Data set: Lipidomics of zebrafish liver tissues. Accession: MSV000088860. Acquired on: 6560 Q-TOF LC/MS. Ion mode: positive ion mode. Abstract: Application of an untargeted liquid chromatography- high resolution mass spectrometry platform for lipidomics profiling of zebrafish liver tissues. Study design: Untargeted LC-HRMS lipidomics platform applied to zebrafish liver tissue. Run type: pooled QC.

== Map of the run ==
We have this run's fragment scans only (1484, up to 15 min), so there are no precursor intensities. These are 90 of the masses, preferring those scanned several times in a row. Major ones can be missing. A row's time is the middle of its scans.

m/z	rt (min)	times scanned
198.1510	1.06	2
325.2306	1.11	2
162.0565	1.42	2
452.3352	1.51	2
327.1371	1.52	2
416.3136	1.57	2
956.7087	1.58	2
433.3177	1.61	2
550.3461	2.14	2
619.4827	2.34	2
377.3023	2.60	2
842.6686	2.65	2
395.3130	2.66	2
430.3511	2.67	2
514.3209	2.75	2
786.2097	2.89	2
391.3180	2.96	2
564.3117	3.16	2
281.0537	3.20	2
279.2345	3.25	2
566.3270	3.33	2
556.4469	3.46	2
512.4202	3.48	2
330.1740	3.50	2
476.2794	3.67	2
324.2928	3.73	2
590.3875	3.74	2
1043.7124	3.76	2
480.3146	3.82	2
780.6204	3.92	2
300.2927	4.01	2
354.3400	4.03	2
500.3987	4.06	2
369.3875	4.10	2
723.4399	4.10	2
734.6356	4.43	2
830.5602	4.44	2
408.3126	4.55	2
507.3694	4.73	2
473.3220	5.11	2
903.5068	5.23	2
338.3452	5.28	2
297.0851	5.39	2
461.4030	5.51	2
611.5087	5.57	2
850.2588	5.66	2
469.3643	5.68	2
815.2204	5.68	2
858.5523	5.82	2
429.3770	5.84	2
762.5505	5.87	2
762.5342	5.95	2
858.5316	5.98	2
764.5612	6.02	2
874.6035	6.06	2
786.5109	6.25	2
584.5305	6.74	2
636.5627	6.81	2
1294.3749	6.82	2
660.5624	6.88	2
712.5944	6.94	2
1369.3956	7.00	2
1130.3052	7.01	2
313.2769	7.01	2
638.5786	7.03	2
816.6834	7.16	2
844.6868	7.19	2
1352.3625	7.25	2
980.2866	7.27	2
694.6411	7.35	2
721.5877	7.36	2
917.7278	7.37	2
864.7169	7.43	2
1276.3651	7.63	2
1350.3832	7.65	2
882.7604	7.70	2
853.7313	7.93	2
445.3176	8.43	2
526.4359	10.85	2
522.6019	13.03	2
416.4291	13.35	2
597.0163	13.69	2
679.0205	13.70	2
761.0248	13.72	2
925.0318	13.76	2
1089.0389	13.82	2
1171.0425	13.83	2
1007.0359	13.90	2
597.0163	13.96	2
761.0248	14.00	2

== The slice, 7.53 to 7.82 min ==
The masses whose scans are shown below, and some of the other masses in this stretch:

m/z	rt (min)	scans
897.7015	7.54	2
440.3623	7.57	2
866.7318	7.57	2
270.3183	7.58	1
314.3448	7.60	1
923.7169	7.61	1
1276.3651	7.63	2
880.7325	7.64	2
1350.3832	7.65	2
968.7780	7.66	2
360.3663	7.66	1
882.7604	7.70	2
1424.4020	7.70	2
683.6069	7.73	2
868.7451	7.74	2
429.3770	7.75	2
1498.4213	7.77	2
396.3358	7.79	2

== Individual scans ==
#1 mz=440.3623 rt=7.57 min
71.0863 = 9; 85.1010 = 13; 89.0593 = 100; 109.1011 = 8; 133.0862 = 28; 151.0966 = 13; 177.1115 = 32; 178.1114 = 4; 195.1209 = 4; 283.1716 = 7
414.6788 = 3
[M+NH4]+ of C22H46O7; a weak lead is CCCCCCCCCCOCCOCCOCCOCCOCCOCCO or something close to it.
Assigned peaks: m/z 177.1115 C8H17O4+; m/z 151.0966 C6H15O4+; m/z 133.0862 C6H13O3+; m/z 109.1011 C8H13+; m/z 89.0593 C4H9O2+; m/z 85.1010 C6H13+; m/z 71.0863 C5H11+

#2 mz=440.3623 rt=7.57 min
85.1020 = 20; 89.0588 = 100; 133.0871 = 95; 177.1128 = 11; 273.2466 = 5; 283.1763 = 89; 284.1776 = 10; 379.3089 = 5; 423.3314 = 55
The ion is C22H50NO7+. A better scan would help confirm this.

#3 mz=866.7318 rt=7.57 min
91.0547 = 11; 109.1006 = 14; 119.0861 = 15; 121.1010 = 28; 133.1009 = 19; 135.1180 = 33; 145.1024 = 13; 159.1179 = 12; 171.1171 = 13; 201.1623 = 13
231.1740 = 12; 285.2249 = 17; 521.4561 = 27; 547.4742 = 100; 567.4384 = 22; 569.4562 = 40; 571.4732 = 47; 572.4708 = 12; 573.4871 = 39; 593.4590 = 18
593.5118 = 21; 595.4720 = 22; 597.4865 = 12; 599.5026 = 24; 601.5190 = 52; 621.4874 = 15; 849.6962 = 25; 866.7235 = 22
The ion is C55H96NO6+. Likely class: Glycerolipids.
Assigned peaks: m/z 866.7235 C55H96NO6+ (precursor); m/z 849.6962 C55H93O6+ loss of NH3; m/z 621.4874 C41H65O4+; m/z 601.5190 C39H69O4+; m/z 599.5026 C39H67O4+; m/z 597.4865 C39H65O4+; m/z 595.4720 C39H63O4+; m/z 593.5118 C37H69O5+; m/z 573.4871 C37H65O4+; m/z 569.4562 C37H61O4+; m/z 567.4384 C37H59O4+; m/z 547.4742 C38H61NO+•; m/z 521.4561 C33H61O4+; m/z 231.1740 C16H23O+; m/z 171.1171 C13H15+; m/z 133.1009 C10H13+; m/z 121.1010 C9H13+; m/z 119.0861 C9H11+; m/z 109.1006 C8H13+; m/z 91.0547 C7H7+

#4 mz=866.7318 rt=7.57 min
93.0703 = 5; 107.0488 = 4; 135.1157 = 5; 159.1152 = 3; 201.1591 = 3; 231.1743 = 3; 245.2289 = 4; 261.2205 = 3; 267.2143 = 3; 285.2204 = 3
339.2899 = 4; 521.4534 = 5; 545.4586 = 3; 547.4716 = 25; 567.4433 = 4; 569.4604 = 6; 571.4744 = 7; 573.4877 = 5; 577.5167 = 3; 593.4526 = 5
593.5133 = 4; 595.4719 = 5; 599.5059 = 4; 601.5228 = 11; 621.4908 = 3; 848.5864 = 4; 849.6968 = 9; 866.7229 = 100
[M+NH4]+ of TG 52:7, C55H92O6 (rule-based lipid annotation).
Assigned peaks: m/z 866.7229 C55H96NO6+ (precursor); m/z 849.6968 C55H93O6+ loss of NH3; m/z 595.4719 C39H63O4+; m/z 593.5133 C37H69O5+; m/z 577.5167 C37H69O4+; m/z 573.4877 C37H65O4+; m/z 547.4716 C35H63O4+; m/z 545.4586 C38H59NO+•; m/z 285.2204 C20H29O+; m/z 261.2205 C18H29O+; m/z 231.1743 C16H23O+; m/z 135.1157 C10H15+; m/z 107.0488 C7H7O+; m/z 93.0703 C7H9+

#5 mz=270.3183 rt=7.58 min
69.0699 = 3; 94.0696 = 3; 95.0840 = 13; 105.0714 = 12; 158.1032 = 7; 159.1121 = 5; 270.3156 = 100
Best ion formula, uncertain: C18H40N+.

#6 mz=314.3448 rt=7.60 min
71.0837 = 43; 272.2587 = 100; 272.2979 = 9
Best ion formula, uncertain: C20H44NO+. A better scan would help confirm this.

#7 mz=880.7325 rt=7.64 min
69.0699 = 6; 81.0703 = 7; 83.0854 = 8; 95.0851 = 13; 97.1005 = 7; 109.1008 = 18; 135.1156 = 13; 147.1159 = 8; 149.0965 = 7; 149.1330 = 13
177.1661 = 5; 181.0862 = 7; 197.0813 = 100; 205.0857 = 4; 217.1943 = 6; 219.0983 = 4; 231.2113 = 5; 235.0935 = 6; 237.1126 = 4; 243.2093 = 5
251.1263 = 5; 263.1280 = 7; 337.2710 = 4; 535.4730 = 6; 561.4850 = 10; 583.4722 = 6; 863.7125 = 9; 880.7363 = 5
By mass alone: 109.1008 C8H13+, 97.1005 C7H13+, 95.0851 C7H11+, 83.0854 C6H11+, 69.0699 C5H9+.

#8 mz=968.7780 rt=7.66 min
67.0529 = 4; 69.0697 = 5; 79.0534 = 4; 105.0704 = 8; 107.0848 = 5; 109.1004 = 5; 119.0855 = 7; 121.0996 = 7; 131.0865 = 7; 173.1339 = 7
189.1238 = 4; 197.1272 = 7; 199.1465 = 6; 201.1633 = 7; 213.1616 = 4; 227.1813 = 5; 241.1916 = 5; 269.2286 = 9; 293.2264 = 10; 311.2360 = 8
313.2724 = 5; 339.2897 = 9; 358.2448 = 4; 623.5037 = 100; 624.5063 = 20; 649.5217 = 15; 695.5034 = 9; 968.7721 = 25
[M+NH4]+ of TG 60:12, C63H98O6 (rule-based lipid annotation).
Assigned peaks: m/z 968.7721 C63H102NO6+ (precursor); m/z 695.5034 C47H67O4+; m/z 649.5217 C46H67NO+•; m/z 623.5037 C41H67O4+; m/z 313.2724 C19H37O3+; m/z 311.2360 C22H31O+; m/z 293.2264 C22H29+; m/z 201.1633 C15H21+; m/z 119.0855 C9H11+; m/z 109.1004 C8H13+; m/z 107.0848 C8H11+; m/z 105.0704 C8H9+; m/z 79.0534 C6H7+; m/z 69.0697 C5H9+

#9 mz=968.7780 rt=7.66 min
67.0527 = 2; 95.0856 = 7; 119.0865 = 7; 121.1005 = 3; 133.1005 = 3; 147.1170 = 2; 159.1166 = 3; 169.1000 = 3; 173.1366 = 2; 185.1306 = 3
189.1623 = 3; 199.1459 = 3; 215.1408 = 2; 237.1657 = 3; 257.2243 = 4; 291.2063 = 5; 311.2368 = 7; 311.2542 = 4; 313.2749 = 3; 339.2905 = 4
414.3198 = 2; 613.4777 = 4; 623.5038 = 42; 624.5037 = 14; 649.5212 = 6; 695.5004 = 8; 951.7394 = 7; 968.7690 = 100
Level 3: TG 60:12 | C63H98O6 | [M+NH4]+. Sum composition; the individual chains are not resolved.
Assigned peaks: m/z 968.7690 C63H102NO6+ (precursor); m/z 951.7394 C63H99O6+ loss of NH3; m/z 695.5004 C47H67O4+; m/z 649.5212 C46H67NO+•; m/z 623.5038 C41H67O4+; m/z 414.3198 C23H44NO5+; m/z 311.2368 C22H31O+; m/z 169.1000 C13H13+; m/z 159.1166 C12H15+; m/z 147.1170 C11H15+; m/z 133.1005 C10H13+; m/z 121.1005 C9H13+; m/z 95.0856 C7H11+

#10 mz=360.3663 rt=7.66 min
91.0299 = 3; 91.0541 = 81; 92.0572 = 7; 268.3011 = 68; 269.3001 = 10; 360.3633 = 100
[M]+ of C25H46N; a weak lead is Cetalkonium, CCCCCCCCCCCCCCCC[N+](C)(C)Cc1ccccc1 or something close to it. Likely class: Benzene and substituted derivatives. A better scan would help confirm this.
Assigned peaks: m/z 360.3633 C25H46N+ (precursor); m/z 91.0541 C7H7+

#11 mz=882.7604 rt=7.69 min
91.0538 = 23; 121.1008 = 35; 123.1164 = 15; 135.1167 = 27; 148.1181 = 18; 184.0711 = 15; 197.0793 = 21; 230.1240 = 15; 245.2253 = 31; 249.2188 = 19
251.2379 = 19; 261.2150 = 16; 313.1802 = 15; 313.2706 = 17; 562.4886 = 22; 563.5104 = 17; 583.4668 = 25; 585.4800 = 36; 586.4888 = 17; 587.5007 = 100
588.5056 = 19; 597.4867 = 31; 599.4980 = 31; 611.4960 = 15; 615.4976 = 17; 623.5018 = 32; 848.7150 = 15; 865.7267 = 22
[M+NH4]+ of TG 53:6, C56H96O6 (rule-based lipid annotation).
Assigned peaks: m/z 865.7267 C56H97O6+ loss of NH3; m/z 623.5018 C41H67O4+; m/z 615.4976 C39H67O5+; m/z 597.4867 C39H65O4+; m/z 587.5007 C38H67O4+; m/z 245.2253 C18H29+; m/z 135.1167 C10H15+; m/z 123.1164 C9H15+; m/z 121.1008 C9H13+; m/z 91.0538 C7H7+

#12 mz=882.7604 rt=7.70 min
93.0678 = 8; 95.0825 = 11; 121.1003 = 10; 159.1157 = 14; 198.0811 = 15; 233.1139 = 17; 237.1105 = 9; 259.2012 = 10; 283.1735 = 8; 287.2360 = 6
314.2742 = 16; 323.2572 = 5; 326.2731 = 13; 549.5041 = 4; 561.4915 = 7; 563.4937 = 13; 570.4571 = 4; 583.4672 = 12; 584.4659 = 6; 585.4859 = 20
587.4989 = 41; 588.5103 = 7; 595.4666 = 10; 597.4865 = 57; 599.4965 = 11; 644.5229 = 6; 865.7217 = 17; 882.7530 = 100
Level 3: TG 53:6 | C56H96O6 | [M+NH4]+.
Assigned peaks: m/z 882.7530 C56H100NO6+ (precursor); m/z 644.5229 C40H70NO5+; m/z 597.4865 C39H65O4+; m/z 588.5103 C38H68O4+•; m/z 585.4859 C38H65O4+; m/z 584.4659 C37H62NO4+; m/z 323.2572 C20H35O3+; m/z 287.2360 C20H31O+; m/z 159.1157 C12H15+; m/z 121.1003 C9H13+

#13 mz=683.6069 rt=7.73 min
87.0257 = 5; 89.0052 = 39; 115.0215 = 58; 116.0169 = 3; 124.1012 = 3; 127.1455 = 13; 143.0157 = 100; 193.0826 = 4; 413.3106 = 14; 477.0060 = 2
Ion C42H83O4S+, likely [M+H]+ of C42H82O4S; structure open.
Candidates for C42H82O4S [M+H]+, with the chance of each: 0.45 octadecyl 3-(3-octadecoxy-3-oxopropyl)sulfanylpropanoate, CCCCCCCCCCCCCCCCCCOC(=O)CCSCCC(=O)OCCCCCCCCCCCCCCCCCC; 0.04 CC(C)CCCCCCCCCCCCCCCOC(=O)CCSCCC(=O)OCCCCCCCCCCCCCCCC(C)C; 0.51 not listed
Assigned peaks: m/z 143.0157 C6H7O2S+; m/z 115.0215 C5H7OS+; m/z 89.0052 C3H5OS+; m/z 87.0257 C4H7S+

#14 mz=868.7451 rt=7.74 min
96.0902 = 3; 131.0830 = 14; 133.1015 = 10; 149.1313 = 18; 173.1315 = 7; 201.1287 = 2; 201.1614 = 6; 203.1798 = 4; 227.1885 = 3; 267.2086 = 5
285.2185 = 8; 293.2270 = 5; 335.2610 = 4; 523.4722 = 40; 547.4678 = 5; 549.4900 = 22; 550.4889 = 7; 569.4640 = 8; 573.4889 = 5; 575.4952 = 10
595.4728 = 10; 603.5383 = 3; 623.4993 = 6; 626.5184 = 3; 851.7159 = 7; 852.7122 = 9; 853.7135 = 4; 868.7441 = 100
The ion is best explained as C55H98NO6+.
Assigned peaks: m/z 868.7441 C55H98NO6+ (precursor); m/z 549.4900 C38H63NO+•; m/z 523.4722 C33H63O4+; m/z 203.1798 C15H23+; m/z 173.1315 C13H17+; m/z 149.1313 C11H17+; m/z 133.1015 C10H13+

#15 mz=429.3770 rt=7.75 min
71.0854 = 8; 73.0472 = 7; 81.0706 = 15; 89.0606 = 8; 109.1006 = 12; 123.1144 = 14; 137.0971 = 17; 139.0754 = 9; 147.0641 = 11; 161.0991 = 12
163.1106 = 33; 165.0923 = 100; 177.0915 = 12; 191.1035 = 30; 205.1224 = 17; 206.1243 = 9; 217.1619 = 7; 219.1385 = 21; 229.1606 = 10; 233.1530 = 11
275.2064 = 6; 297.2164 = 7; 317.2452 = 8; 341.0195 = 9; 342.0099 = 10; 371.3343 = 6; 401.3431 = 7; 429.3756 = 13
The ion is C29H49O2+.

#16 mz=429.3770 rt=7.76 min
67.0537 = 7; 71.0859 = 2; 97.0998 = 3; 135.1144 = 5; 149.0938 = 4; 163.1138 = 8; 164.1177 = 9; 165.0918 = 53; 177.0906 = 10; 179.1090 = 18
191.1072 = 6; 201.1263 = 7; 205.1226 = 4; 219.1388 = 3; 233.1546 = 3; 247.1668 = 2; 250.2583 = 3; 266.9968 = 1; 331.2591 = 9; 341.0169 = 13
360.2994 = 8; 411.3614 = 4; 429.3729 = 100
Best ion formula, uncertain: C29H49O2+.

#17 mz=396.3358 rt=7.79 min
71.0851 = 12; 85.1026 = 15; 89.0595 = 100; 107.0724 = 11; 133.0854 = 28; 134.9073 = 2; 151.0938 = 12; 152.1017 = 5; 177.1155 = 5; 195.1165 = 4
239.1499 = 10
Ion C20H46NO6+, likely [M+NH4]+ of C20H42O6; structure open. Likely class: Organooxygen compounds.
Candidates for C20H42O6 [M+NH4]+, with the chance of each: 0.14 2-[2-[2-[2-(2-decoxyethoxy)ethoxy]ethoxy]ethoxy]ethanol, CCCCCCCCCCOCCOCCOCCOCCOCCO; 0.13 CCCCCCCCC(C)OCCOCCOCCOCCOCCO; 0.04 CCCCCCC(C)CCOCCOCCOCCOCCOCCO; 0.03 CCCCCCCC(CC)OCCOCCOCCOCCOCCO; 0.66 not listed
Assigned peaks: m/z 133.0854 C6H13O3+; m/z 89.0595 C4H9O2+; m/z 71.0851 C5H11+

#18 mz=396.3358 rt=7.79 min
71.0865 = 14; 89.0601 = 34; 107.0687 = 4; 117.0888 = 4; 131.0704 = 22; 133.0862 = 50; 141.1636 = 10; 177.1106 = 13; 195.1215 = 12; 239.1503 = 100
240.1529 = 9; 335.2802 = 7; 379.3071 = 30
The ion is C20H46NO6+. A better scan would help confirm this.

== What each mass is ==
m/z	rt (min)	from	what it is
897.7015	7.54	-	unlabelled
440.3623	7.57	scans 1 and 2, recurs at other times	tentatively CCCCCCCCCCOCCOCCOCCOCCOCCOCCO or an isomer, C22H46O7 [M+NH4]+, usually a lab contaminant (perhaps background, or a peak's tail)
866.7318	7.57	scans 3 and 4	TG 52:7, C55H92O6 [M+NH4]+
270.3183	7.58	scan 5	tentatively C18H40N+
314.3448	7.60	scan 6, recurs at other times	tentatively C20H44NO+ (perhaps background, or a peak's tail)
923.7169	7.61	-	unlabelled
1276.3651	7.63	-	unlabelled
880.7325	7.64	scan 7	unlabelled
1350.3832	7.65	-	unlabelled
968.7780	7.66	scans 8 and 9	TG 60:12, C63H98O6 [M+NH4]+
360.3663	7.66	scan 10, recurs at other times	tentatively Cetalkonium or an isomer, C25H46N [M]+, usually a lab contaminant (perhaps background, or a peak's tail)
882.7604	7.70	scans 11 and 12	TG 53:6, C56H96O6 [M+NH4]+
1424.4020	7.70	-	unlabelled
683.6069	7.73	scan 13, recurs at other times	probably C42H82O4S [M+H]+ (perhaps background, or a peak's tail)
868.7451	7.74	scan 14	C55H98NO6+
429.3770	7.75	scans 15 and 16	probably C29H49O2+
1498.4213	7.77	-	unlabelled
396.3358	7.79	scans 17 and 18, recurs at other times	probably C20H42O6 [M+NH4]+ (perhaps background, or a peak's tail)